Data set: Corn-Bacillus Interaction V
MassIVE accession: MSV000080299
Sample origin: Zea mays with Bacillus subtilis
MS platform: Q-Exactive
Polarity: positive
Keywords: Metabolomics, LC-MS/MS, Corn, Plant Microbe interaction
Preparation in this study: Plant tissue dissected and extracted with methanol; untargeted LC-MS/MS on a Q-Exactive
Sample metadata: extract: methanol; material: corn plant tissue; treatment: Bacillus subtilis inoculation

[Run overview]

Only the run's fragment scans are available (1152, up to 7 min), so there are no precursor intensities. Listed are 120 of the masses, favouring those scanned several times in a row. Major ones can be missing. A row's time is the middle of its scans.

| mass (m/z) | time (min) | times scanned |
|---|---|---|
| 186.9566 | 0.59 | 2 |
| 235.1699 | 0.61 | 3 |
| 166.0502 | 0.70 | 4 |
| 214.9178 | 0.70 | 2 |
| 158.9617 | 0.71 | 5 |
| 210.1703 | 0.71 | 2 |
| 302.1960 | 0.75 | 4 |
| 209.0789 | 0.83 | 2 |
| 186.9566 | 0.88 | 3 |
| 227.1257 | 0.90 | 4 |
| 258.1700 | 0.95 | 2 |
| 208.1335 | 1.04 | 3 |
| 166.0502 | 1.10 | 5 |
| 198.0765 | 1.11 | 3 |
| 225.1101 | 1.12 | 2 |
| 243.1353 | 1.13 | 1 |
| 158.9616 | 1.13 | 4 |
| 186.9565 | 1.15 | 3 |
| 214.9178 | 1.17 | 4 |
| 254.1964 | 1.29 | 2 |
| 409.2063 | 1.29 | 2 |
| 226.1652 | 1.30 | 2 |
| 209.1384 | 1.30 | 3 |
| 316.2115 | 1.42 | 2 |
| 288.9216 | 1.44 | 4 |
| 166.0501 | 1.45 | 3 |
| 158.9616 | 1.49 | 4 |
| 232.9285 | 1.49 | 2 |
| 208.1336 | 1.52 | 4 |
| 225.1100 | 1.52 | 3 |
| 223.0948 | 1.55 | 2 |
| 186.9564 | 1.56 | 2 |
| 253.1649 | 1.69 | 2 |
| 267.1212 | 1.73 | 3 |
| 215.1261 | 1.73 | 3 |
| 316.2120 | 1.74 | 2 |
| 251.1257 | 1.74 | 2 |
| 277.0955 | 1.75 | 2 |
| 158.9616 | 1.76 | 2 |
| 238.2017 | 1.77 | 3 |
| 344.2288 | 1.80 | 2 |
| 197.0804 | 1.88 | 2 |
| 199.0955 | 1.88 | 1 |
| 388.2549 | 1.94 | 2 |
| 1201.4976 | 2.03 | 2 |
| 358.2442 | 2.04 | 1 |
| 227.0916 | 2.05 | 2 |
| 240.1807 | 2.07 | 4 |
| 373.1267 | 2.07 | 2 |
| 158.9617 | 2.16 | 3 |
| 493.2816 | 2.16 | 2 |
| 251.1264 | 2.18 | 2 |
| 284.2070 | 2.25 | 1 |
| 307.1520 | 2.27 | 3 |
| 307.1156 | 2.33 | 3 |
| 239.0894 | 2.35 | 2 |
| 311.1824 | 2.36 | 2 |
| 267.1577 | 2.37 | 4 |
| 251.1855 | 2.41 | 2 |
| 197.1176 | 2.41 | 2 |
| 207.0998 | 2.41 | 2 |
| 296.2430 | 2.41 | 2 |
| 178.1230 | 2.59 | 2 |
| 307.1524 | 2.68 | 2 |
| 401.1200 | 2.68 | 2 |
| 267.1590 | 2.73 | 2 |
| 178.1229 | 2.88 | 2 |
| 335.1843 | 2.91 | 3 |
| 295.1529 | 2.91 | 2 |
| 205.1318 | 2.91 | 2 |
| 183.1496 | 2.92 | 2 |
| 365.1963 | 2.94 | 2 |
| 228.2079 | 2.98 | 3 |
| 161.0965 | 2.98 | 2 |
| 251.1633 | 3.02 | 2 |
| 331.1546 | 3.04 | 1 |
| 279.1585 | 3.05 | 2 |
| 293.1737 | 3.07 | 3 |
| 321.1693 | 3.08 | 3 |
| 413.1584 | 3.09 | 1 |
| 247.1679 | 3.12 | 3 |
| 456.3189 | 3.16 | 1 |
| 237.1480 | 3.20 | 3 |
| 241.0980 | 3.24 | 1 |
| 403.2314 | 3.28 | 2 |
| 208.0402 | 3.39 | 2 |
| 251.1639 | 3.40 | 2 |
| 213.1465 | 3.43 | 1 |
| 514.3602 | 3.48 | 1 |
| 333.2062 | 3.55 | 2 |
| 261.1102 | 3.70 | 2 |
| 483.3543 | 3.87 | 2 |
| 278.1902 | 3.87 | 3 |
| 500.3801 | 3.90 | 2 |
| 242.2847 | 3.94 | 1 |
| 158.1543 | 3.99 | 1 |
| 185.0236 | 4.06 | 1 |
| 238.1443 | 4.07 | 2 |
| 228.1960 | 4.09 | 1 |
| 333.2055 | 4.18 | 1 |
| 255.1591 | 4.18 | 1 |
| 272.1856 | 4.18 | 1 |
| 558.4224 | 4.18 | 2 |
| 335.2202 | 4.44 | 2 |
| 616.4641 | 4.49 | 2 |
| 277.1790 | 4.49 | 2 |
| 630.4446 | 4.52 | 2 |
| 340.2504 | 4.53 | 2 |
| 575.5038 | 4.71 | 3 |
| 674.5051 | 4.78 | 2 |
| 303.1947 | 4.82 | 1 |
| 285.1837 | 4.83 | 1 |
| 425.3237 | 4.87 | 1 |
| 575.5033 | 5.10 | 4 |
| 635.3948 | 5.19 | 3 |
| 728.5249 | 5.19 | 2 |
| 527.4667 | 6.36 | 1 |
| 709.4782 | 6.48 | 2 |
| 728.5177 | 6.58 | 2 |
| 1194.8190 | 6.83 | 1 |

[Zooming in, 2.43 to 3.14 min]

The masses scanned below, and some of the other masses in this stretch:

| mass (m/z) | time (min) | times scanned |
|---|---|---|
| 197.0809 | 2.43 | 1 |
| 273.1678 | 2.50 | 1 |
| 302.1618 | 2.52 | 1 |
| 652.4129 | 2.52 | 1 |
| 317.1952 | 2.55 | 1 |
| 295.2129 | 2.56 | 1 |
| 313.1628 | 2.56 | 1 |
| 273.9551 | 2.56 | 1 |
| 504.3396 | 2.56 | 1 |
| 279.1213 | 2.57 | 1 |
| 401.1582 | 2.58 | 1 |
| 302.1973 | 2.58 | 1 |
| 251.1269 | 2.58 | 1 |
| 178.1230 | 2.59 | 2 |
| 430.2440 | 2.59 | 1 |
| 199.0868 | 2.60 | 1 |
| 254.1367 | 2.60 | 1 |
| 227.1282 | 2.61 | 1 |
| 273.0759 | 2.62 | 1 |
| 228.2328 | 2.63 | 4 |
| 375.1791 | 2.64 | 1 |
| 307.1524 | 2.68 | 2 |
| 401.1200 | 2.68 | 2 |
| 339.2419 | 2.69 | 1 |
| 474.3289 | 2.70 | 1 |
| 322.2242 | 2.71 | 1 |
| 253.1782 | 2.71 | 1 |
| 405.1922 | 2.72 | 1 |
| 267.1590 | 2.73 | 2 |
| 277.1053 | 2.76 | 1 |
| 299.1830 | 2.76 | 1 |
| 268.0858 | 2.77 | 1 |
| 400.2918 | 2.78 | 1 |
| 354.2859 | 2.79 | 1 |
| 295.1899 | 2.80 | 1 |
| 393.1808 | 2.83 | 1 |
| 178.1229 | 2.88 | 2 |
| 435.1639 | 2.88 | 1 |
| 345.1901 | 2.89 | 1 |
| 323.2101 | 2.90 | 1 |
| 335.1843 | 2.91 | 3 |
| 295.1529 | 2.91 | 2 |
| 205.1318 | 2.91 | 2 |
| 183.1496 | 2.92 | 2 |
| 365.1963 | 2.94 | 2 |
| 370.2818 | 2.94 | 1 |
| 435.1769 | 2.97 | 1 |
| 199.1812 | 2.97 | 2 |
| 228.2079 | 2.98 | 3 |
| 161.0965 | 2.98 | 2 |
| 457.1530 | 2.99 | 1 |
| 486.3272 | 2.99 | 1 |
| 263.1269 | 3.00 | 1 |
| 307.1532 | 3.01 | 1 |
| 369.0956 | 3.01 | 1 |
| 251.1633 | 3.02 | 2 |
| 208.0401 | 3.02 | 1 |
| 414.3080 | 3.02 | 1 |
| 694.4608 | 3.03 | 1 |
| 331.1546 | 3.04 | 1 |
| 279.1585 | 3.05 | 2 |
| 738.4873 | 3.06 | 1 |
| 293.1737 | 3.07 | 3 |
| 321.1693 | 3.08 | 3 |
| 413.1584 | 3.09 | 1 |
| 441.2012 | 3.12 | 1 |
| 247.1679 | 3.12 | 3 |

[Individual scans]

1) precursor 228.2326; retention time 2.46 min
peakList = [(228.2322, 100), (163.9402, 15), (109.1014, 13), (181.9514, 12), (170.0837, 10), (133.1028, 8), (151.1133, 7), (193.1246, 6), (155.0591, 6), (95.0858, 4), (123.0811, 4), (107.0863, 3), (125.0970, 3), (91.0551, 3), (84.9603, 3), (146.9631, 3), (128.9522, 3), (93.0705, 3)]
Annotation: Tentative composition C14H30NO+.

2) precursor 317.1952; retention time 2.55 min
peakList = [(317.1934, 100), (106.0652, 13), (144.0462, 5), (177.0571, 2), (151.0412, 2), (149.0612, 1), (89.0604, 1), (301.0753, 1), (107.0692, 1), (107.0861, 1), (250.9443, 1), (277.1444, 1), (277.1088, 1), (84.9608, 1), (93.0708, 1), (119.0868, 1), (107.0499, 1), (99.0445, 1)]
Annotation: By mass alone: 107.0861 C8H11+, 107.0499 C7H7O+, 106.0652 C7H8N+, 99.0445 C5H7O2+, 89.0604 C4H9O2+.

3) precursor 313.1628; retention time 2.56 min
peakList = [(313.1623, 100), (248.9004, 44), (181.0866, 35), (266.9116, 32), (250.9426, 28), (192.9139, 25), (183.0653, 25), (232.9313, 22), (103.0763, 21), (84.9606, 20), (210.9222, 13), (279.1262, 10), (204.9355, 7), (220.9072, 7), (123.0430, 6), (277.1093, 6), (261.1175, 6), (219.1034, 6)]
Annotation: Tentative composition C14H26NaO6+. This scan alone may not settle the call. Much of the strong signal is not assigned to this ion.

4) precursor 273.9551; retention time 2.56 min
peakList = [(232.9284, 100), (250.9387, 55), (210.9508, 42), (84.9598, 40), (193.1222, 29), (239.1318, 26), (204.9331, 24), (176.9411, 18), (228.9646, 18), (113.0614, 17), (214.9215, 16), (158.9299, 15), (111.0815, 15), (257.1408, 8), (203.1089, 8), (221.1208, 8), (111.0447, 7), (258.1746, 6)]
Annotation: Reads as inorganic or metal-containing ion. This scan alone may not settle the call.

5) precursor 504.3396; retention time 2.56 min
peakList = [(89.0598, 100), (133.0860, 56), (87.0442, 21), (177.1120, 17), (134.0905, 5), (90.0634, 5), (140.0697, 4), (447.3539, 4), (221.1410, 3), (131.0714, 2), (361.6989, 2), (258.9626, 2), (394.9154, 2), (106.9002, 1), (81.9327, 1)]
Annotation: Tentatively CCOCCOCCOCCOCCOCCOCCOCCOCCOCCOCCO (C22H46O11, [M+NH4]+).
Structure candidates for C22H46O11 [M+NH4]+, most likely first:
- CCOCCOCCOCCOCCOCCOCCOCCOCCOCCOCCO: 62%
- OCCOCCOCCOCCOCCCCOCCOCCOCCOCCOCCO: 3%
- none of these: 35%
Peak assignments:
- 177.1120 C8H17O4+
- 133.0860 C6H13O3+
- 89.0598 C4H9O2+
- 87.0442 C4H7O2+

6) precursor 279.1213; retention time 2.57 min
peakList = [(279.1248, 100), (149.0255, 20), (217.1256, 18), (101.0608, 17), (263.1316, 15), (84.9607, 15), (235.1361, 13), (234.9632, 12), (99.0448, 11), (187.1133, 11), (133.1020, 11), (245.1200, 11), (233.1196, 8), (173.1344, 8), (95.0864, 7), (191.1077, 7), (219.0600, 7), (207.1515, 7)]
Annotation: By mass alone: 99.0448 C5H7O2+.

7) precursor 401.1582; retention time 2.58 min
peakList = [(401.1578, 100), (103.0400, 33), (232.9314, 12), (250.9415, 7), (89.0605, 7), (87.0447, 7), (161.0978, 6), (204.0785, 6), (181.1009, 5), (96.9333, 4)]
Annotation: Tentative composition C22H25O7+. This scan alone may not settle the call.

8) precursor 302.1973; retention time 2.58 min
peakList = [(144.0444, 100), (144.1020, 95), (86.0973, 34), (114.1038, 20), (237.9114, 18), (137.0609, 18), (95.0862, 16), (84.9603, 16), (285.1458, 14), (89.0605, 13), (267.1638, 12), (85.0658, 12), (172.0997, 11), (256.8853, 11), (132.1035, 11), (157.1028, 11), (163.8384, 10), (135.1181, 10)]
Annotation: The ion is C15H28NO5+. This scan alone may not settle the call.
Peak assignments:
- 144.1020 C7H14NO2+ loss of C8H14O3
- 144.0444 C9H6NO+
- 95.0862 C7H11+
- 89.0605 C4H9O2+
- 86.0973 C5H12N+
- 85.0658 C5H9O+

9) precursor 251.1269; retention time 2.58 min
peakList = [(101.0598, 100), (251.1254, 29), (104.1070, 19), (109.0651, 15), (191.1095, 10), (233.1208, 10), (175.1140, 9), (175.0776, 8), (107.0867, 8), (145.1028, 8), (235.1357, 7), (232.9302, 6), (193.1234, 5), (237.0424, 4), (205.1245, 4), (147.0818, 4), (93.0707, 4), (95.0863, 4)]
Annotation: Tentative composition C14H19O4+. This scan alone may not settle the call.
Peak assignments:
- 251.1254 precursor
- 193.1234 C12H17O2+ loss of C2H2O2
- 109.0651 C7H9O+ loss of C7H10O3
- 101.0598 C5H9O2+ loss of C9H10O2
- 95.0863 C7H11+ loss of C7H8O4
- 93.0707 C7H9+ loss of C7H10O4

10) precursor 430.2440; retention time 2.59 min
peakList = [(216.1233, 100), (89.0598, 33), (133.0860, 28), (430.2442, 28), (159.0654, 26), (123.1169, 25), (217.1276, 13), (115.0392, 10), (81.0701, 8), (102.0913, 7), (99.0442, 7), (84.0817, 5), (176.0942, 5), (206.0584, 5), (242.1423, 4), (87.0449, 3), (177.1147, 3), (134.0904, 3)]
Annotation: Tentatively COC(=O)CCC(=O)OCCN1C(C)(C)CC(OC(=O)CCC(=O)OC)CC1(C)C (C21H35NO8, [M+H]+).
Structure candidates for C21H35NO8 [M+H]+, most likely first:
- COC(=O)CCC(=O)OCCN1C(C)(C)CC(OC(=O)CCC(=O)OC)CC1(C)C: 65%
- none of these: 35%
Peak assignments:
- 430.2442 precursor
- 216.1233 C10H18NO4+
- 159.0654 C7H11O4+
- 133.0860 C6H13O3+
- 123.1169 C9H15+
- 115.0392 C5H7O3+
- 102.0913 C5H12NO+
- 99.0442 C5H7O2+
- 89.0598 C4H9O2+
- 84.0817 C5H10N+
- 81.0701 C6H9+

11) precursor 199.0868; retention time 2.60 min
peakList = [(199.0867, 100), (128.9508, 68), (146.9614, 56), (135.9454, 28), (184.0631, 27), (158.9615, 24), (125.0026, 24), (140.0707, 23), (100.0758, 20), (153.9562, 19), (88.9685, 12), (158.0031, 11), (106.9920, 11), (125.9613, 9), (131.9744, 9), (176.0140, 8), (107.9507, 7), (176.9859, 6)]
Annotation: No annotation.

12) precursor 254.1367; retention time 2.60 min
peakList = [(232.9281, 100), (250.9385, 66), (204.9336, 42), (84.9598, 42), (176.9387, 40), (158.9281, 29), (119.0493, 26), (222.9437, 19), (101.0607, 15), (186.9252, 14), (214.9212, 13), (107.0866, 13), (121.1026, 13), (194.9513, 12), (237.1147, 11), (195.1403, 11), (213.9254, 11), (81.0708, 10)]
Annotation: No confident match or formula.

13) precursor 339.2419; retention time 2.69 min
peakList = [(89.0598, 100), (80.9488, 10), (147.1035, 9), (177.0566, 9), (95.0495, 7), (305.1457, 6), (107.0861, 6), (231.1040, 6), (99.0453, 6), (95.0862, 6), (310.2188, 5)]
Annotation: By mass alone: 107.0861 C8H11+, 95.0862 C7H11+, 95.0495 C6H7O+, 89.0598 C4H9O2+. Commonly read as 89.0598 (polyethylene glycol unit), though other structures fit.

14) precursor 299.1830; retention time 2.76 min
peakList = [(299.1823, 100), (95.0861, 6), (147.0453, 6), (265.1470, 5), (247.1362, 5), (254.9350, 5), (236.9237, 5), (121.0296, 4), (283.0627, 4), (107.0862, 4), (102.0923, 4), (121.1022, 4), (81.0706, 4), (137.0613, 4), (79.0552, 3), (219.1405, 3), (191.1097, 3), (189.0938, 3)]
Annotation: The ion is C14H28NaO5+. This ion alone may not settle the call.

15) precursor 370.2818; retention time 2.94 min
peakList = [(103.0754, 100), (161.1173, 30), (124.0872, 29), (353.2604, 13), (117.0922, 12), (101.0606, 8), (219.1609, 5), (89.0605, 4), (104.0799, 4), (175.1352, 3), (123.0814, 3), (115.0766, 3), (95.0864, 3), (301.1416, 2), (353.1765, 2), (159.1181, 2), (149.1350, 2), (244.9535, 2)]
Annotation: C17H40NO7+; most likely C17H36O7 as [M+NH4]+. No structure assigned. This scan alone may not settle the call.
Peak assignments:
- 161.1173 C8H17O3+
- 103.0754 C5H11O2+
- 101.0606 C5H9O2+
- 89.0605 C4H9O2+

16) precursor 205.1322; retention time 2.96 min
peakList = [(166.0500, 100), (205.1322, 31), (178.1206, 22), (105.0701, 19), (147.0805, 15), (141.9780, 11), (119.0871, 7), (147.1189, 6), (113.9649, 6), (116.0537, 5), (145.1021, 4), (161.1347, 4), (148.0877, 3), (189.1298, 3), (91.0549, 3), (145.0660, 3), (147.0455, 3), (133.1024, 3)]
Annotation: Tentative composition C10H18N2NaO+. This scan alone may not settle the call. Much of the strong signal is not assigned to this ion.

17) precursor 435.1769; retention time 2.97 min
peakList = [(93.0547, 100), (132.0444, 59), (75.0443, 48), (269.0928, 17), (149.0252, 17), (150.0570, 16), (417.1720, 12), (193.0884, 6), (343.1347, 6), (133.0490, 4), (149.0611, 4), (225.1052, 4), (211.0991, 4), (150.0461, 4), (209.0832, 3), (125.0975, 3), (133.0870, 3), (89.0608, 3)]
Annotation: C21H27N2O8+; most likely C21H26N2O8 as [M+H]+. No structure assigned.
Structure candidates for C21H26N2O8 [M+H]+, most likely first:
- O=C(Nc1ccc(Cc2ccc(NC(=O)OCC(O)CO)cc2)cc1)OCC(O)CO (in silico): 20%
- O=C(Nc1ccc(Cc2ccc(NC(=O)OC(CO)CO)cc2)cc1)OC(CO)CO: 3%
- none of these: 77%
Peak assignments:
- 269.0928 C15H13N2O3+ loss of C6H14O5
- 132.0444 C8H6NO+
- 93.0547 C3H9O3+
- 75.0443 C3H7O2+

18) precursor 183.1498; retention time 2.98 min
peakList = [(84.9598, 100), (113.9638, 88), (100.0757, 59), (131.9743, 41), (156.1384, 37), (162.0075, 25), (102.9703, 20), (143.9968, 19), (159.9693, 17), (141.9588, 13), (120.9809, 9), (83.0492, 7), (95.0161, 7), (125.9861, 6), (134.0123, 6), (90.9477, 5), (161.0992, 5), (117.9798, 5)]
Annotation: The ion is C10H19N2O+. This scan alone may not settle the call. Much of the strong signal is not assigned to this ion.

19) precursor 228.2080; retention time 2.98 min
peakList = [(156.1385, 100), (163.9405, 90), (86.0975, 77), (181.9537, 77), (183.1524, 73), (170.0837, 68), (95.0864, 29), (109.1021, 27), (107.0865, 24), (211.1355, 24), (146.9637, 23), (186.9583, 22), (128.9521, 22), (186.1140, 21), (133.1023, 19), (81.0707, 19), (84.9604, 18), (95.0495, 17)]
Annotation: Tentative composition C12H26N3O+. This scan alone may not settle the call.

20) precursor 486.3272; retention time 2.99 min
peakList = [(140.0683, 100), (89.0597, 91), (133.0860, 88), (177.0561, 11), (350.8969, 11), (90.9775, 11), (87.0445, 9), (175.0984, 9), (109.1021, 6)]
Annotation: By mass alone: 133.0860 C6H13O3+, 89.0597 C4H9O2+, 87.0445 C4H7O2+. Commonly read as 133.0860 (polyethylene glycol unit), 89.0597 (polyethylene glycol unit), though other structures fit.

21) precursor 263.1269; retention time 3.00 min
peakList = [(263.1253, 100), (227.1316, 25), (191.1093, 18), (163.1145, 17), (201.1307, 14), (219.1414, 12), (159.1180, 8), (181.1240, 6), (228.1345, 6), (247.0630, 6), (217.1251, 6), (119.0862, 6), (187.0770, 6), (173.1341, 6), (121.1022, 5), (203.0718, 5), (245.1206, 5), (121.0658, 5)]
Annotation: By mass alone: 119.0862 C9H11+.

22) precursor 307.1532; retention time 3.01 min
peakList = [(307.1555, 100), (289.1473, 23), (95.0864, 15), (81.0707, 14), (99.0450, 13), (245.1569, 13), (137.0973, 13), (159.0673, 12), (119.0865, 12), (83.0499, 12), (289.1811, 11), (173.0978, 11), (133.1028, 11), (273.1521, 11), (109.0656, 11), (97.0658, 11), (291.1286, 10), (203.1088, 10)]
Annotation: Tentative composition C17H23O5+. This scan alone may not settle the call.

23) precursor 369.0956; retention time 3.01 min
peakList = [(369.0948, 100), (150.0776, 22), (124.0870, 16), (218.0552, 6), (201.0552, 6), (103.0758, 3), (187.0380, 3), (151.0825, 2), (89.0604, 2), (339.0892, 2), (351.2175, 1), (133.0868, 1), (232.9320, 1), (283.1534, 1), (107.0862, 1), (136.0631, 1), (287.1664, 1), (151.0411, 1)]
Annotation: The ion is C18H18NaO7+. This ion alone may not settle the call.

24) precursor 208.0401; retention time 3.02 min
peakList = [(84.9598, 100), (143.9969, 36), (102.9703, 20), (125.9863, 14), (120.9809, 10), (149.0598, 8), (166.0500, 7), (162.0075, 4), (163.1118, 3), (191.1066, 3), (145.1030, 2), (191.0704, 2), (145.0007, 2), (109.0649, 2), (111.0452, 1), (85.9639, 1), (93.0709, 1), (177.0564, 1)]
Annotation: Likely calcium adduct ion: CaC7H10N3O2+.

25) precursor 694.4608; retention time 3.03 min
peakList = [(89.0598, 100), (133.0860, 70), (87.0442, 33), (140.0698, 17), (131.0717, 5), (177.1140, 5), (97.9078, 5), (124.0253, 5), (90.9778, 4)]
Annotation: C31H68NO15+; most likely C31H64O15 as [M+NH4]+. No structure assigned.
Peak assignments:
- 133.0860 C6H13O3+
- 89.0598 C4H9O2+
- 87.0442 C4H7O2+

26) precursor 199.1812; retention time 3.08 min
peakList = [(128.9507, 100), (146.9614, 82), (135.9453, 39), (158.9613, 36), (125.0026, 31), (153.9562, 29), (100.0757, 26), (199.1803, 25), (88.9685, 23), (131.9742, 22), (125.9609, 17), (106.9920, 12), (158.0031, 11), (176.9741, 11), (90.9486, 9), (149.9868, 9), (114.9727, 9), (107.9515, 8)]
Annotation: Tentative composition C11H23N2O+. This spectrum alone may not be enough to confirm it. Much of the strong signal is not assigned to this ion.

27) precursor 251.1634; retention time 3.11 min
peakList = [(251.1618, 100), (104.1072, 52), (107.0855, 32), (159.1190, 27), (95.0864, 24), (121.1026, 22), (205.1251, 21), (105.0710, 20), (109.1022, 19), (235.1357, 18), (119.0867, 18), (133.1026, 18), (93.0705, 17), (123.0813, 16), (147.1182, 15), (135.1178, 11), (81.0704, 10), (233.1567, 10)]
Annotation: By mass alone: 107.0855 C8H11+, 104.1072 C5H14NO+, 93.0705 C7H9+, 81.0704 C6H9+. Commonly read as 104.1072 (choline), though other structures fit.

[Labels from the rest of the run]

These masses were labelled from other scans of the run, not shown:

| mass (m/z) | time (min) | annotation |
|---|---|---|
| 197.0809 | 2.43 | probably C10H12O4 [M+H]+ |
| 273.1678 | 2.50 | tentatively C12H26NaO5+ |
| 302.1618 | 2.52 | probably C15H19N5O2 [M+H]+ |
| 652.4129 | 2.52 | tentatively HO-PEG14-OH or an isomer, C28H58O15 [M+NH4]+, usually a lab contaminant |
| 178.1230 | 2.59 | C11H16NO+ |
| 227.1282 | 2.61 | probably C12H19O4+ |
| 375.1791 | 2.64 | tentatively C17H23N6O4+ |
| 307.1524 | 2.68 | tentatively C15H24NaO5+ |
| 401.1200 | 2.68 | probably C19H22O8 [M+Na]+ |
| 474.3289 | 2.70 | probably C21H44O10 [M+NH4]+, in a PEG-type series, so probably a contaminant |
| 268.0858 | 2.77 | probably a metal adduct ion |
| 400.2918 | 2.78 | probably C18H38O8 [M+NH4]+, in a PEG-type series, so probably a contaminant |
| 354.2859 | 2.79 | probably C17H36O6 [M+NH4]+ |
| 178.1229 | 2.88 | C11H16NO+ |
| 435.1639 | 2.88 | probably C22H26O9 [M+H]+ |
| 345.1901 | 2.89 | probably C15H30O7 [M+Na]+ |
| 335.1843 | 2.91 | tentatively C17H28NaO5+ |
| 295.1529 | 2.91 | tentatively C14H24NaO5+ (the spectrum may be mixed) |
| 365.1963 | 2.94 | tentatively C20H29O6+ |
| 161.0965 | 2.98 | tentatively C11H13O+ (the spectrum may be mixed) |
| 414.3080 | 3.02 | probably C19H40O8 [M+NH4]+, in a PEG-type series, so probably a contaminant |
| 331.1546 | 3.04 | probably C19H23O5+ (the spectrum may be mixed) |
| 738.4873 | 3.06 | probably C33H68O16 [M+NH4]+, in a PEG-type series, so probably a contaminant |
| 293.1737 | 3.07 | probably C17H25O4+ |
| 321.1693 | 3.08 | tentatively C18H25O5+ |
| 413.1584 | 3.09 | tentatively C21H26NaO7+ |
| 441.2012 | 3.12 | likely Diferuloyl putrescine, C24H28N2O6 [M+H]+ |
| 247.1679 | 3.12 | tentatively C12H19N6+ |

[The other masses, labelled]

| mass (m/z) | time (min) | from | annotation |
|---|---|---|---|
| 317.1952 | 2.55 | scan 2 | no label |
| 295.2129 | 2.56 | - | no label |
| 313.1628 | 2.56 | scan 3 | tentatively C14H26NaO6+ (the spectrum may be mixed) |
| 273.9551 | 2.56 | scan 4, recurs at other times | probably an inorganic or metal-containing ion (perhaps background, or a peak's tail) |
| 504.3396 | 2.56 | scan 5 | tentatively CCOCCOCCOCCOCCOCCOCCOCCOCCOCCOCCO, C22H46O11 [M+NH4]+, usually a lab contaminant |
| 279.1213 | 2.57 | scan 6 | no label |
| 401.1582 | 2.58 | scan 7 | tentatively C22H25O7+ |
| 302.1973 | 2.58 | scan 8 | probably C15H28NO5+ |
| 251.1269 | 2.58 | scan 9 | tentatively C14H19O4+ |
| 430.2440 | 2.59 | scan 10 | tentatively COC(=O)CCC(=O)OCCN1C(C)(C)CC(OC(=O)CCC(=O)OC)CC1(C)C, C21H35NO8 [M+H]+, usually a lab contaminant |
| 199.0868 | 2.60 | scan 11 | no label |
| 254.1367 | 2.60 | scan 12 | no label |
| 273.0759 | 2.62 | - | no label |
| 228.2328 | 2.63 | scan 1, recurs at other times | tentatively C14H30NO+ (perhaps background, or a peak's tail) |
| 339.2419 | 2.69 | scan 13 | no label |
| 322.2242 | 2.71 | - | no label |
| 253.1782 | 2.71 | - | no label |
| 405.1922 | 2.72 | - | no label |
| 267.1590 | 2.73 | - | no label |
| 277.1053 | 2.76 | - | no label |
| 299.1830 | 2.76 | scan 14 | probably C14H28NaO5+ |
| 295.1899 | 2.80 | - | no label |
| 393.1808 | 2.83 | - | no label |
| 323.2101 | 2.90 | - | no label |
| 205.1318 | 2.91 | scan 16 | tentatively C10H18N2NaO+ (the spectrum may be mixed) |
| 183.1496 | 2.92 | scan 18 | probably C10H19N2O+ (the spectrum may be mixed) |
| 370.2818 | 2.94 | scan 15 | probably C17H36O7 [M+NH4]+, in a PEG-type series, so probably a contaminant |
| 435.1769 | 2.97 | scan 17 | probably C21H26N2O8 [M+H]+ |
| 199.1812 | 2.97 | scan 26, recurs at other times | tentatively C11H23N2O+ (the spectrum may be mixed) (perhaps background, or a peak's tail) |
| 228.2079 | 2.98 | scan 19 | tentatively C12H26N3O+ |
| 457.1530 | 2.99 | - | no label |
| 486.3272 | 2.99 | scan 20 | no label |
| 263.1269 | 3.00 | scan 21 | no label |
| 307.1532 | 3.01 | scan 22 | tentatively C17H23O5+ |
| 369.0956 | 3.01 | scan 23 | probably C18H18NaO7+ |
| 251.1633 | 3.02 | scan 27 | no label |
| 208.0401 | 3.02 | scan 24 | probably a calcium adduct ion |
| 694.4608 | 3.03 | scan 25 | probably C31H64O15 [M+NH4]+, in a PEG-type series, so probably a contaminant |
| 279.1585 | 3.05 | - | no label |